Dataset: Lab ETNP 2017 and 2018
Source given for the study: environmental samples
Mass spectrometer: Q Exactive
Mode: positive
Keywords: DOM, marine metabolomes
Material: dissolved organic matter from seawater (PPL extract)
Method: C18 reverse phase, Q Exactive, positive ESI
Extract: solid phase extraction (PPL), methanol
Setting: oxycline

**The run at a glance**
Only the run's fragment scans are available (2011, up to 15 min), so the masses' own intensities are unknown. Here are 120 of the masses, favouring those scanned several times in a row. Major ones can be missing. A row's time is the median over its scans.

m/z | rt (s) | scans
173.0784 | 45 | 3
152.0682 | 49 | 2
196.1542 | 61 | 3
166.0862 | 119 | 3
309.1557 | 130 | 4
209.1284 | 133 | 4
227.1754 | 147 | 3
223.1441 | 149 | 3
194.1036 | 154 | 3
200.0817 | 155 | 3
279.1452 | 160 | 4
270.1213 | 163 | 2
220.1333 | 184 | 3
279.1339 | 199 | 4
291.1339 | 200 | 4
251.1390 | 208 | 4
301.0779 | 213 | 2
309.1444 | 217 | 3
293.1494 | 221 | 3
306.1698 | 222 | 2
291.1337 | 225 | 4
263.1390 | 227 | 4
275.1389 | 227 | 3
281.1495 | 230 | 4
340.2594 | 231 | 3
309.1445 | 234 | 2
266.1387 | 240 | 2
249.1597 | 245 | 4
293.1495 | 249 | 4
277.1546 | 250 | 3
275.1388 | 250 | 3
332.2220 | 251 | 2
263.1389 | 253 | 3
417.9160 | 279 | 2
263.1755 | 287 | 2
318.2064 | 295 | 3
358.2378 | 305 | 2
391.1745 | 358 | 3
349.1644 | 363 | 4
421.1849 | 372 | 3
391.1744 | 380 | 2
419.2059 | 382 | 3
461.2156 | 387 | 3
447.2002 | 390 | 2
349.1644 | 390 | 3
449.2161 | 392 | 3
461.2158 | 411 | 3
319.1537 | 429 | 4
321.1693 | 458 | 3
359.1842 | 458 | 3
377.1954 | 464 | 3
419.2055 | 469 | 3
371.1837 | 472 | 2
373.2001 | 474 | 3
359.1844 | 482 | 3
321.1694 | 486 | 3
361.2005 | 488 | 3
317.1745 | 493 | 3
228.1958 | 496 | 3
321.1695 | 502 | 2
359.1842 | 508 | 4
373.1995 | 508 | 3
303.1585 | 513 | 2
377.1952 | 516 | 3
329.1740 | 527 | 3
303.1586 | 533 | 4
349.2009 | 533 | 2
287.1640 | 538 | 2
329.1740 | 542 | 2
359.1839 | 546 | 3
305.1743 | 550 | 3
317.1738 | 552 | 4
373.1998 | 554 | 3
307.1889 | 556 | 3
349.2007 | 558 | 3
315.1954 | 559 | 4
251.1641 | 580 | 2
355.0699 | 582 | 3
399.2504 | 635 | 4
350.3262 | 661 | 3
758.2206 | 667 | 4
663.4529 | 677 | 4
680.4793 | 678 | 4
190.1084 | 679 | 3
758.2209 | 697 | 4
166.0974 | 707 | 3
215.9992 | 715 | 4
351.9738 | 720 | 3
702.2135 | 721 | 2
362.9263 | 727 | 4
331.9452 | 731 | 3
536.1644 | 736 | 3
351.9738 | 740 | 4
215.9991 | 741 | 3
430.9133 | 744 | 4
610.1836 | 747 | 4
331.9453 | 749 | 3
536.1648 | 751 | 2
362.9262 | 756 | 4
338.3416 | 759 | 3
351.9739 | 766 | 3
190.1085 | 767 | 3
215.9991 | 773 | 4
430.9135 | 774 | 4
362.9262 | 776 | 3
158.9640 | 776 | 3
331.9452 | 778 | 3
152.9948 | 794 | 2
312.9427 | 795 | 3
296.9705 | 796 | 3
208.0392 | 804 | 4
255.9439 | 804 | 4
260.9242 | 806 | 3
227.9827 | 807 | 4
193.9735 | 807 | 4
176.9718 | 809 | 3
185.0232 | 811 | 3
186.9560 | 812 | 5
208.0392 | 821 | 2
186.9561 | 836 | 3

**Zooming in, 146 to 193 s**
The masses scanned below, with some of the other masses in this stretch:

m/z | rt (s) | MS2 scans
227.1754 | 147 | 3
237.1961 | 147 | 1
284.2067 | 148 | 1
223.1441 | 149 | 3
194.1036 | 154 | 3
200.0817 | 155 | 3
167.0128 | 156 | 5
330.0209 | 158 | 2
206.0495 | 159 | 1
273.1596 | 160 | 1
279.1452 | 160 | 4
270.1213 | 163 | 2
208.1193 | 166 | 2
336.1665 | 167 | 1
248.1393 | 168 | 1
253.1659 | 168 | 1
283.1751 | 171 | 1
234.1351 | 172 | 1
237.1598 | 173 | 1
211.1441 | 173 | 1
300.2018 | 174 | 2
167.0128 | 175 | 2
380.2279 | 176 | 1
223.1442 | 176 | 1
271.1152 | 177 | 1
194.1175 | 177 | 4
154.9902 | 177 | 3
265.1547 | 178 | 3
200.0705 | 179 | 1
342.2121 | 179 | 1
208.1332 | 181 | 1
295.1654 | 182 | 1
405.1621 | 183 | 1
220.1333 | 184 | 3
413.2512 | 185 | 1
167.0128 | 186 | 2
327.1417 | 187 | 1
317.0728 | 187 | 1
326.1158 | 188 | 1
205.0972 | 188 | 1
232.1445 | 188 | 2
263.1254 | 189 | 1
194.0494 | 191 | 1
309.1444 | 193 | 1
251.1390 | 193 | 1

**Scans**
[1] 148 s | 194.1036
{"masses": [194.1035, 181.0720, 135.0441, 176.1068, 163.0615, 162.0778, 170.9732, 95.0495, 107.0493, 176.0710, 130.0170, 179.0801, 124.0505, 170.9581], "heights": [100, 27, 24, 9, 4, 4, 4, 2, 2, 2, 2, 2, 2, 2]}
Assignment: Composition C8H12N5O+; not identified further. This scan alone may not settle the call.

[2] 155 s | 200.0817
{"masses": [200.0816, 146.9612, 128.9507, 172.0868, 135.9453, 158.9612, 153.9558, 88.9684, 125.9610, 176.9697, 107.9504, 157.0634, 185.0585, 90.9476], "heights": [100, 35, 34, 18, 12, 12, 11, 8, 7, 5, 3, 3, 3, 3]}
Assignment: Mass differences fit CO to 172.0868. Fragments with one fitting formula: 172.0868 C10H10N3+.

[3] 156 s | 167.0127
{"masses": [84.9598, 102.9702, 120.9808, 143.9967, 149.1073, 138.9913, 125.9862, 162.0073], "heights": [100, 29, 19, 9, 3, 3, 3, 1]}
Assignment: Likely inorganic or metal-containing ion. (p = 0.80)

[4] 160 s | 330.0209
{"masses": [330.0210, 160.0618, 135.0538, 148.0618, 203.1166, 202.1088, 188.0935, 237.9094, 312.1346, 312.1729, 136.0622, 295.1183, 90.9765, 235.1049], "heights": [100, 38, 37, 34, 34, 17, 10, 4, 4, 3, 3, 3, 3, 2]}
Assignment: No confident match or formula.

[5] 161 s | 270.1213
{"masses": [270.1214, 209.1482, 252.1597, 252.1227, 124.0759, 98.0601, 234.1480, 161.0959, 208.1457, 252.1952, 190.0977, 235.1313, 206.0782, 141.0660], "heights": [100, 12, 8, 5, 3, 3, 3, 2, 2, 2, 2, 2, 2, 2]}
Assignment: Composition C13H17N3NaO2+; not identified further. This ion alone may not settle the call.

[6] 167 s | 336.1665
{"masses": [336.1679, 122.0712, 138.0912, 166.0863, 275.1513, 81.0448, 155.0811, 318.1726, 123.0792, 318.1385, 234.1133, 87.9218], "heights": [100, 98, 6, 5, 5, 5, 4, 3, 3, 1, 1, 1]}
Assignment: Tentative formulas, best first: C15H22N5O4+, score 0.56. The first would be C15H21N5O4 as [M+H]+. Assuming C15H22N5O4+: fragment formulas: 275.1513 C14H19N4O2+, 166.0863 C9H12NO2+, 155.0811 C7H11N2O2+, 138.0912 C8H12NO+, 122.0712 C6H8N3+, 81.0448 C4H5N2+.

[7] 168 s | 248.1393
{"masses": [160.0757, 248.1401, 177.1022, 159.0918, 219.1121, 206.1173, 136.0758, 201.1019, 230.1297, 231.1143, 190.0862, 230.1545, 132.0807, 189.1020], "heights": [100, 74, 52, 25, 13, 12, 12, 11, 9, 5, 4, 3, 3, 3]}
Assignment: Tentatively 3-amino-N-[2-(5-hydroxy-1H-indol-3-yl)ethyl]propanamide, NCCC(=O)NCCc1c[nH]c2ccc(O)cc12 (C13H17N3O2, [M+H]+). (p = 0.68). Likely class: Indoles and derivatives.
Ranked candidates for C13H17N3O2 [M+H]+: 3-amino-N-[2-(5-hydroxy-1H-indol-3-yl)ethyl]propanamide, NCCC(=O)NCCc1c[nH]c2ccc(O)cc12 (0.68); other (0.32)
Fragment ions: 136.0758: C8H10NO+ (C5H8N2O lost); 159.0918: C10H11N2+ (C3H7NO2 lost); 160.0757: C10H10NO+ (C3H8N2O lost); 177.1022: C10H13N2O+ (C3H5NO lost); 190.0862: C11H12NO2+ (C2H6N2 lost); 201.1019: C12H13N2O+ (CH5NO lost); 206.1173: C12H16NO2+ (CH2N2 lost); 219.1121: C12H15N2O2+ (CH3N lost); 230.1297: C13H16N3O+ (H2O lost); 248.1401: precursor

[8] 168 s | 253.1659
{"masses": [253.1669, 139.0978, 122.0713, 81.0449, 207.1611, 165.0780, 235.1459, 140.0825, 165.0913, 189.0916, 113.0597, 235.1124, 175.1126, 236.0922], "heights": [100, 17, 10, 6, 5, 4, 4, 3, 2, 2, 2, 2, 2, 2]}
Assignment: Tentative composition C12H21N4O2+. (p = 0.57).
Fragment ions: 81.0449: C4H5N2+ (C8H16N2O2 lost); 113.0597: C6H9O2+ (C6H12N4 lost); 122.0713: C6H8N3+ (C6H13NO2 lost); 139.0978: C6H11N4+ (C6H10O2 lost); 140.0825: C6H10N3O+ (C6H11NO lost); 165.0913: C10H13O2+ (C2H8N4 lost); 207.1611: C11H19N4+ (CH2O2 lost); 253.1669: precursor

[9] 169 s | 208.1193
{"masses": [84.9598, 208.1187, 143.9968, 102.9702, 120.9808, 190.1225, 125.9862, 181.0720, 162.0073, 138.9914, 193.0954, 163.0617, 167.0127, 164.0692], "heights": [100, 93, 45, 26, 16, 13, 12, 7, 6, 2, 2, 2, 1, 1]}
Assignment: Tentative composition C9H14N5O+. This ion alone may not settle the call. Much of the strong signal is not assigned to this ion.

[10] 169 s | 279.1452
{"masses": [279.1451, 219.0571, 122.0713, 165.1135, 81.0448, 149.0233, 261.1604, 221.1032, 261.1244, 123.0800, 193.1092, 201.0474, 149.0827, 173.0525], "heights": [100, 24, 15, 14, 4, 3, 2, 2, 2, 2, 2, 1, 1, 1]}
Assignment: Tentative composition C13H19N4O3+. The call may need more than this one scan. (p = 0.50).
Fragment ions: 81.0448: C4H5N2+ (C9H14N2O3 lost); 122.0713: C6H8N3+ (C7H11NO3 lost); 123.0800: C8H11O+ (C5H8N4O2 lost); 149.0233: C8H5O3+ (C5H14N4 lost); 149.0827: C7H9N4+ (C6H10O3 lost); 165.1135: C8H13N4+ (C5H6O3 lost); 193.1092: C9H13N4O+ (C4H6O2 lost); 221.1032: C10H13N4O2+ (C3H6O lost); 279.1451: precursor

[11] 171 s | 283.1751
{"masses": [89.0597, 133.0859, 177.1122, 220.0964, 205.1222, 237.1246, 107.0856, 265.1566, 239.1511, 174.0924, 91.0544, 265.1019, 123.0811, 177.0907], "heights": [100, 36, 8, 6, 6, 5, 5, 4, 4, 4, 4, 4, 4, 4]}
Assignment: Likely Hexaethylene glycol, OCCOCCOCCOCCOCCOCCO (C12H26O7, [M+H]+). (p = 0.80).
Ranked candidates for C12H26O7 [M+H]+: Hexaethylene glycol, OCCOCCOCCOCCOCCOCCO (0.80); other (0.20)
Fragment ions: 89.0597: C4H9O2+ (C8H18O5 lost); 107.0856: C8H11+; 133.0859: C6H13O3+ (C6H14O4 lost); 177.1122: C8H17O4+ (C4H10O3 lost)

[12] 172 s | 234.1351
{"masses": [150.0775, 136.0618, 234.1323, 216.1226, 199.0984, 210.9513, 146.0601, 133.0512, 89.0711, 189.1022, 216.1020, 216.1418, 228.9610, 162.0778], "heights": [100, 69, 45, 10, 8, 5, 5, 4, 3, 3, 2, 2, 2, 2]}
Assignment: Likely formula C11H15N5O ([M+H]+, ion C11H16N5O+). (p = 0.74).
Fragment ions: 136.0618: C5H6N5+ (C6H10O lost); 146.0601: C9H8NO+ (C2H8N4 lost); 150.0775: C6H8N5+ (C5H8O lost); 199.0984: C11H11N4+ (H2O + NH3 lost); 234.1323: precursor

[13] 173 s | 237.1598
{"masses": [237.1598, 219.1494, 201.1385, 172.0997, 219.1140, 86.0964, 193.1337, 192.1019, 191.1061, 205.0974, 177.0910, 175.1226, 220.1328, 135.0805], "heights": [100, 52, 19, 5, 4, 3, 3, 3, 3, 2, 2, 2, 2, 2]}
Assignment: Composition C13H21N2O2+; not identified further. (p = 0.99).
Fragment ions: 86.0964: C5H12N+ (C8H9NO2 lost); 135.0805: C9H11O+ (C4H10N2O lost); 175.1226: C11H15N2+ (C2H6O2 lost); 177.0910: C11H13O2+ (C2H8N2 lost); 191.1061: C12H15O2+ (CH6N2 lost); 192.1019: C11H14NO2+ (C2H7N lost); 193.1337: C11H17N2O+ (C2H4O lost); 201.1385: C13H17N2+ (2 H2O lost); 219.1494: C13H19N2O+ (H2O lost); 220.1328: C13H18NO2+ (NH3 lost); 237.1598: precursor

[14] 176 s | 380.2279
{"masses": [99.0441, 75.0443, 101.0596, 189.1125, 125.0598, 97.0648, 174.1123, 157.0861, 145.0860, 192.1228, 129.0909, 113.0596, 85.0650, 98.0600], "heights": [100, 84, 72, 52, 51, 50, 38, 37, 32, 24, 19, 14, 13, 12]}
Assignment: Tentative composition C17H34NO8+. This scan alone may not settle the call. (p = 0.70).
Fragment ions: 75.0443: C3H7O2+; 85.0650: C5H9O+; 97.0648: C6H9O+; 98.0600: C5H8NO+; 99.0441: C5H7O2+; 101.0596: C5H9O2+; 113.0596: C6H9O2+; 125.0598: C7H9O2+; 129.0909: C7H13O2+; 145.0860: C7H13O3+; 157.0861: C8H13O3+; 174.1123: C8H16NO3+; 189.1125: C9H17O4+ (C8H17NO4 lost); 192.1228: C8H18NO4+ (C9H16O4 lost)

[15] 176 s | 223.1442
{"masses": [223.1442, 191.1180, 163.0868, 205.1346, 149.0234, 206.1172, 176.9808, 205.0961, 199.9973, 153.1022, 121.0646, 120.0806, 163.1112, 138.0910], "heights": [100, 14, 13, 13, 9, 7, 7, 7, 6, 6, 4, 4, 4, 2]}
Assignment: Tentative composition C12H19N2O2+. This scan alone may not settle the call. (p = 0.80).
Fragment ions: 120.0806: C8H10N+ (C4H9NO2 lost); 121.0646: C8H9O+ (C4H10N2O lost); 138.0910: C8H12NO+ (C4H7NO lost); 153.1022: C8H13N2O+ (C4H6O lost); 163.0868: C9H11N2O+ (C3H8O lost); 163.1112: C11H15O+ (CH4N2O lost); 191.1180: C11H15N2O+ (CH4O lost); 205.1346: C12H17N2O+ (H2O lost); 206.1172: C12H16NO2+ (NH3 lost); 223.1442: precursor

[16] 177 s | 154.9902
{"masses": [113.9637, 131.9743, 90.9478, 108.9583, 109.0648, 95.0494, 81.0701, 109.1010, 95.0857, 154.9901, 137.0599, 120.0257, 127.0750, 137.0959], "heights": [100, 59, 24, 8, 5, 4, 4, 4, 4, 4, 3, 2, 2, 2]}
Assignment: Probably not a sample metabolite as such: iron adduct ion, FeC4H7N2O+. (p = 0.92)

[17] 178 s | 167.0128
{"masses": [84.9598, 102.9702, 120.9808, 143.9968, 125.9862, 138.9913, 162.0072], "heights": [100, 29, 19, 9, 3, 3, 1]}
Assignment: Likely inorganic or metal-containing ion. (p = 0.80)

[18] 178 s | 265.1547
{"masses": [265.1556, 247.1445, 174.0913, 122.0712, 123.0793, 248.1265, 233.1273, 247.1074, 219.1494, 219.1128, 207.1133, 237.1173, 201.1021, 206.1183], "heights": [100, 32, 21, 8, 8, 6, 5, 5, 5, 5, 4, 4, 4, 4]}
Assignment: Composition C14H21N2O3+; not identified further. (p = 0.97).
Fragment ions: 174.0913: C11H12NO+ (C3H9NO2 lost); 201.1021: C12H13N2O+; 206.1183: C12H16NO2+ (C2H5NO lost); 207.1133: C11H15N2O2+ (C3H6O lost); 219.1128: C12H15N2O2+ (C2H6O lost); 219.1494: C13H19N2O+ (CH2O2 lost); 247.1445: C14H19N2O2+ (H2O lost); 265.1556: precursor

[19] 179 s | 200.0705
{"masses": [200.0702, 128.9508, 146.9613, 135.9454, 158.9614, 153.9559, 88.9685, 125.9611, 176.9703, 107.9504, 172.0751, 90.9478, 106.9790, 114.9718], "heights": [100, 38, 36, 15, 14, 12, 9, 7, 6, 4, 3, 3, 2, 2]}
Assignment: Tentative composition C12H10NO2+. The call may need more than this one scan. Much of the strong signal is not assigned to this ion.

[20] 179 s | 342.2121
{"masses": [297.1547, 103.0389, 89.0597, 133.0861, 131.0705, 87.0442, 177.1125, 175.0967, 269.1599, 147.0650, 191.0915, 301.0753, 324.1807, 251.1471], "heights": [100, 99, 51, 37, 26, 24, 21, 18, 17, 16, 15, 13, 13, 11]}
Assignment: [M+NH4]+ of C14H28O8; a weak lead is CCOC(=O)COCCOCCOCCOCCOCCO or something close to it. (p = 0.51).
Ranked candidates for C14H28O8 [M+NH4]+: CCOC(=O)COCCOCCOCCOCCOCCO (0.42); other (0.58)
Fragment ions: 87.0442: C4H7O2+; 89.0597: C4H9O2+; 103.0389: C4H7O3+; 131.0705: C6H11O3+; 133.0861: C6H13O3+; 147.0650: C6H11O4+; 175.0967: C8H15O4+; 177.1125: C8H17O4+ (C6H15NO4 lost); 269.1599: C11H25O7+ (C3H7NO lost); 297.1547: C12H25O8+ (C2H7N lost)

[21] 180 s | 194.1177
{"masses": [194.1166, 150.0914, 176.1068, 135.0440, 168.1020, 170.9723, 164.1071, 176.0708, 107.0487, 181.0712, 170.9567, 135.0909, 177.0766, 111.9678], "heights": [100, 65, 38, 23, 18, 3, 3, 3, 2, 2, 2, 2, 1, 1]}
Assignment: Composition C11H16NO2+; not identified further. (p = 0.98).
Fragment ions: 135.0440: C8H7O2+ (C3H9N lost); 150.0914: C9H12NO+ (C2H4O lost); 164.1071: C10H14NO+ (CH2O lost); 168.1020: C9H14NO2+ (C2H2 lost); 176.1068: C11H14NO+ (H2O lost); 194.1166: precursor

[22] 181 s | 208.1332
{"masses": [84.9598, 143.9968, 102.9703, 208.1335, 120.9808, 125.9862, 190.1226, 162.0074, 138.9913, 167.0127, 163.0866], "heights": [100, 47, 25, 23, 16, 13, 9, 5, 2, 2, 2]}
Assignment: Composition C12H18NO2+; not identified further. This scan alone may not settle the call. Much of the strong signal is not assigned to this ion.

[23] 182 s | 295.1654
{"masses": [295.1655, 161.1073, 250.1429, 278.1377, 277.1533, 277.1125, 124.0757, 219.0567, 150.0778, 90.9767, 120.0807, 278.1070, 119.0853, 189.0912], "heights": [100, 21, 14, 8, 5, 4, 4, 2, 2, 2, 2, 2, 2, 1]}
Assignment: Tentative composition C15H23N2O4+. This scan alone may not settle the call. (p = 0.90).
Fragment ions: 119.0853: C9H11+ (C6H12N2O4 lost); 120.0807: C8H10N+ (C7H13NO4 lost); 124.0757: C7H10NO+ (C8H13NO3 lost); 150.0778: C8H10N2O+•; 161.1073: C10H13N2+ (C5H10O4 lost); 189.0912: C12H13O2+ (C3H10N2O2 lost); 250.1429: C14H20NO3+ (CH3NO lost); 278.1377: C15H20NO4+ (NH3 lost); 295.1655: precursor

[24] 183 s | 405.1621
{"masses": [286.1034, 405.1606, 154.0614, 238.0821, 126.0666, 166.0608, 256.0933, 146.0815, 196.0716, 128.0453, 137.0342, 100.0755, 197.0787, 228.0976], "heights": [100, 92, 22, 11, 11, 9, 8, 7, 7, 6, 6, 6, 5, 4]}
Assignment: Tentative formulas, best first: C15H25N4O9+, score 0.18. Fragments with one fitting formula: 154.0614 C6H8N3O2+, 146.0815 C6H12NO3+, 100.0755 C5H10NO+.

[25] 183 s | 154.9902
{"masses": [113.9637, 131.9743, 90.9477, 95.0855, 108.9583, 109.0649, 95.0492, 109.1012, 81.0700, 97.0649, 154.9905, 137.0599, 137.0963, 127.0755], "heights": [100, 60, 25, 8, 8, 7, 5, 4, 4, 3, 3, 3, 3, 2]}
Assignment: Probably not a sample metabolite as such: iron adduct ion, FeC4H7N2O+. (p = 0.92)

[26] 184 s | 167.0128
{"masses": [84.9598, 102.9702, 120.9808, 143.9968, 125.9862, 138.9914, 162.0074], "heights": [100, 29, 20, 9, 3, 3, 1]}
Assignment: Likely inorganic or metal-containing ion. (p = 0.80)

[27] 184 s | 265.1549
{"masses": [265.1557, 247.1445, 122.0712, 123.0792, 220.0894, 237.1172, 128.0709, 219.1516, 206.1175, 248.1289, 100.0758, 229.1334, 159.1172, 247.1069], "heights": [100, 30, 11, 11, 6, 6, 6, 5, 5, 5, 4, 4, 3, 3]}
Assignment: Tentative composition C14H21N2O3+. (p = 0.81).
Fragment ions: 100.0758: C5H10NO+ (C9H11NO2 lost); 128.0709: C6H10NO2+ (C8H11NO lost); 159.1172: C12H15+ (C2H6N2O3 lost); 206.1175: C12H16NO2+ (C2H5NO lost); 229.1334: C14H17N2O+ (2 H2O lost); 247.1445: C14H19N2O2+ (H2O lost); 248.1289: C14H18NO3+ (NH3 lost); 265.1557: precursor

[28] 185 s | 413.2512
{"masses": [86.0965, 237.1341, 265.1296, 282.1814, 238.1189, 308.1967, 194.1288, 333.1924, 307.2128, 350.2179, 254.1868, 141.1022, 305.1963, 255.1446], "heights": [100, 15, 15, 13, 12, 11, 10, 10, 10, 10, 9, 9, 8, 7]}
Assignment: Fragments with one fitting formula: 141.1022 C7H13N2O+, 86.0965 C5H12N+. Possible markers: 86.0965 (leucine or isoleucine immonium).

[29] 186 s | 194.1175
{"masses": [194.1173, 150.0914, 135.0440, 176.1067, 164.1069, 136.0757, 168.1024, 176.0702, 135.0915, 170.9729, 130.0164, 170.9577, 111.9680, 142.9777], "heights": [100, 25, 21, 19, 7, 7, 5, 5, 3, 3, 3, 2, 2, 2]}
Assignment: Composition C11H16NO2+; not identified further. (p = 0.98).
Fragment ions: 135.0440: C8H7O2+ (C3H9N lost); 136.0757: C8H10NO+ (C3H6O lost); 150.0914: C9H12NO+ (C2H4O lost); 164.1069: C10H14NO+ (CH2O lost); 168.1024: C9H14NO2+ (C2H2 lost); 176.1067: C11H14NO+ (H2O lost); 194.1173: precursor

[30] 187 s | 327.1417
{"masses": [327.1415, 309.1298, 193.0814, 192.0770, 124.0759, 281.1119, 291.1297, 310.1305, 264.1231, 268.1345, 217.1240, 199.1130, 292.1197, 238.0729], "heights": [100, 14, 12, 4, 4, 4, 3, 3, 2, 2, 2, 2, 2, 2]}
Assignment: Fragments with one fitting formula: 124.0759 C7H10NO+.

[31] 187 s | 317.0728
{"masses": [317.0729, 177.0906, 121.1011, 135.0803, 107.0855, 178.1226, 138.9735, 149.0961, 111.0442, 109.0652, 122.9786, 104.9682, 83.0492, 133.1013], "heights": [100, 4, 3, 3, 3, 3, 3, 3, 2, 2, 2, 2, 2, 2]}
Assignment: Fragments with one fitting formula: 135.0803 C9H11O+, 111.0442 C6H7O2+, 109.0652 C7H9O+, 107.0855 C8H11+, 83.0492 C5H7O+.

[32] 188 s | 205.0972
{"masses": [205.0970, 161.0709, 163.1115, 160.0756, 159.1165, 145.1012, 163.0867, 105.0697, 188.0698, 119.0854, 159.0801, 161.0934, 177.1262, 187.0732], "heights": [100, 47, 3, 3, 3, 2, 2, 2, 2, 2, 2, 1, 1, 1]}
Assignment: Composition C11H13N2O2+; not identified further. (p = 1.00).
Fragment ions: 160.0756: C10H10NO+ (CH3NO lost); 161.0709: C9H9N2O+ (C2H4O lost); 205.0970: precursor

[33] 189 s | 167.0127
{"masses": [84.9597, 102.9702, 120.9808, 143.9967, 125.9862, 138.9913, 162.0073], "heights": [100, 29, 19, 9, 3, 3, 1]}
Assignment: Likely inorganic or metal-containing ion. (p = 0.80)

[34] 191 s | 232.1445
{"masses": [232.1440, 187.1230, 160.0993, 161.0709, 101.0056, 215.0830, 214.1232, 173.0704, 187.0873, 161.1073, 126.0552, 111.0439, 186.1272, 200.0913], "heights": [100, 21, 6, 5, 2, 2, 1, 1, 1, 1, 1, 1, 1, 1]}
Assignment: Tentative composition C13H18N3O+. (p = 0.81).
Fragment ions: 160.0993: C10H12N2+•; 161.0709: C9H9N2O+ (C4H9N lost); 173.0704: C10H9N2O+ (C3H9N lost); 187.0873: C11H11N2O+ (C2H7N lost); 187.1230: C12H15N2+ (CH3NO lost); 232.1440: precursor

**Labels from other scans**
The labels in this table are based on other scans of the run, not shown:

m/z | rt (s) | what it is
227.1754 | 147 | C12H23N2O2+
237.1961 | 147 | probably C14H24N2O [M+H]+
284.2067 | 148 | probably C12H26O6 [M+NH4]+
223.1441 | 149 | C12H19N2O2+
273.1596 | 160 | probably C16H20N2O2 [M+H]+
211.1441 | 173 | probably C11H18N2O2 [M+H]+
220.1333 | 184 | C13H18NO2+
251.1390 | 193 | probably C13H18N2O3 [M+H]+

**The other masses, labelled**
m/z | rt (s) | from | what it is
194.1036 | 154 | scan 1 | probably C8H12N5O+
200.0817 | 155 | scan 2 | not assigned
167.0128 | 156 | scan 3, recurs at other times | probably an inorganic or metal-containing ion (perhaps background, or a peak's tail)
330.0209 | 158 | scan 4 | not assigned
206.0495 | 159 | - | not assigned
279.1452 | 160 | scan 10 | tentatively C13H19N4O3+
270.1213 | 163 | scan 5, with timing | probably [M+Na]+ of the molecule that gives 248.1393 (C13H17N3O2)
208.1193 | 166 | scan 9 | tentatively C9H14N5O+ (the spectrum may be mixed)
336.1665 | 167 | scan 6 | not assigned
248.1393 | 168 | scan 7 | tentatively 3-amino-N-[2-(5-hydroxy-1H-indol-3-yl)ethyl]propanamide, C13H17N3O2 [M+H]+
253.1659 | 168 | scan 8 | tentatively C12H21N4O2+
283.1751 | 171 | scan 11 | likely Hexaethylene glycol, C12H26O7 [M+H]+, usually a lab contaminant
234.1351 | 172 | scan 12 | probably C11H15N5O [M+H]+
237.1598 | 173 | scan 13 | C13H21N2O2+
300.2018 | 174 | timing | probably [M+NH4]+ of the molecule that gives 283.1751 (likely Hexaethylene glycol), usually a lab contaminant
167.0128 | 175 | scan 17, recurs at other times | probably an inorganic or metal-containing ion (perhaps background, or a peak's tail)
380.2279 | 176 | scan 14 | tentatively C17H34NO8+
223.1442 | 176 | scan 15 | tentatively C12H19N2O2+
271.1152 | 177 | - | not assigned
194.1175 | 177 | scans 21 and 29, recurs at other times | C11H16NO2+ (perhaps background, or a peak's tail)
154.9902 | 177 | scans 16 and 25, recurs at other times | probably an iron adduct ion (perhaps background, or a peak's tail)
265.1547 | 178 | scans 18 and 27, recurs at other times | C14H21N2O3+ (perhaps background, or a peak's tail)
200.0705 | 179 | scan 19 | tentatively C12H10NO2+ (the spectrum may be mixed)
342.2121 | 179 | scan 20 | tentatively CCOC(=O)COCCOCCOCCOCCOCCO or an isomer, C14H28O8 [M+NH4]+, usually a lab contaminant
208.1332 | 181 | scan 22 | probably C12H18NO2+ (the spectrum may be mixed)
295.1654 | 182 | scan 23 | tentatively C15H23N2O4+
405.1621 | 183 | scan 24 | not assigned
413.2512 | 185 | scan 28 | not assigned
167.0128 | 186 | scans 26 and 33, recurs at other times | probably an inorganic or metal-containing ion (perhaps background, or a peak's tail)
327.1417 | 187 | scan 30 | not assigned
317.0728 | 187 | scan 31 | not assigned
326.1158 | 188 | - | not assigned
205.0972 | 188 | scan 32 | C11H13N2O2+
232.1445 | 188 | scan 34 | tentatively C13H18N3O+
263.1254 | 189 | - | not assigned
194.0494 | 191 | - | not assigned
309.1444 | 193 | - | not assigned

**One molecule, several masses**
- At 168 s, 2 masses probably come from one molecule, tentatively 3-amino-N-[2-(5-hydroxy-1H-indol-3-yl)ethyl]propanamide (C13H17N3O2): 248.1393 [M+H]+ and 270.1213 [M+Na]+.
- At 171 s, 2 masses probably come from one molecule, likely Hexaethylene glycol (C12H26O7), usually a lab contaminant: 283.1751 [M+H]+ and 300.2018 [M+NH4]+.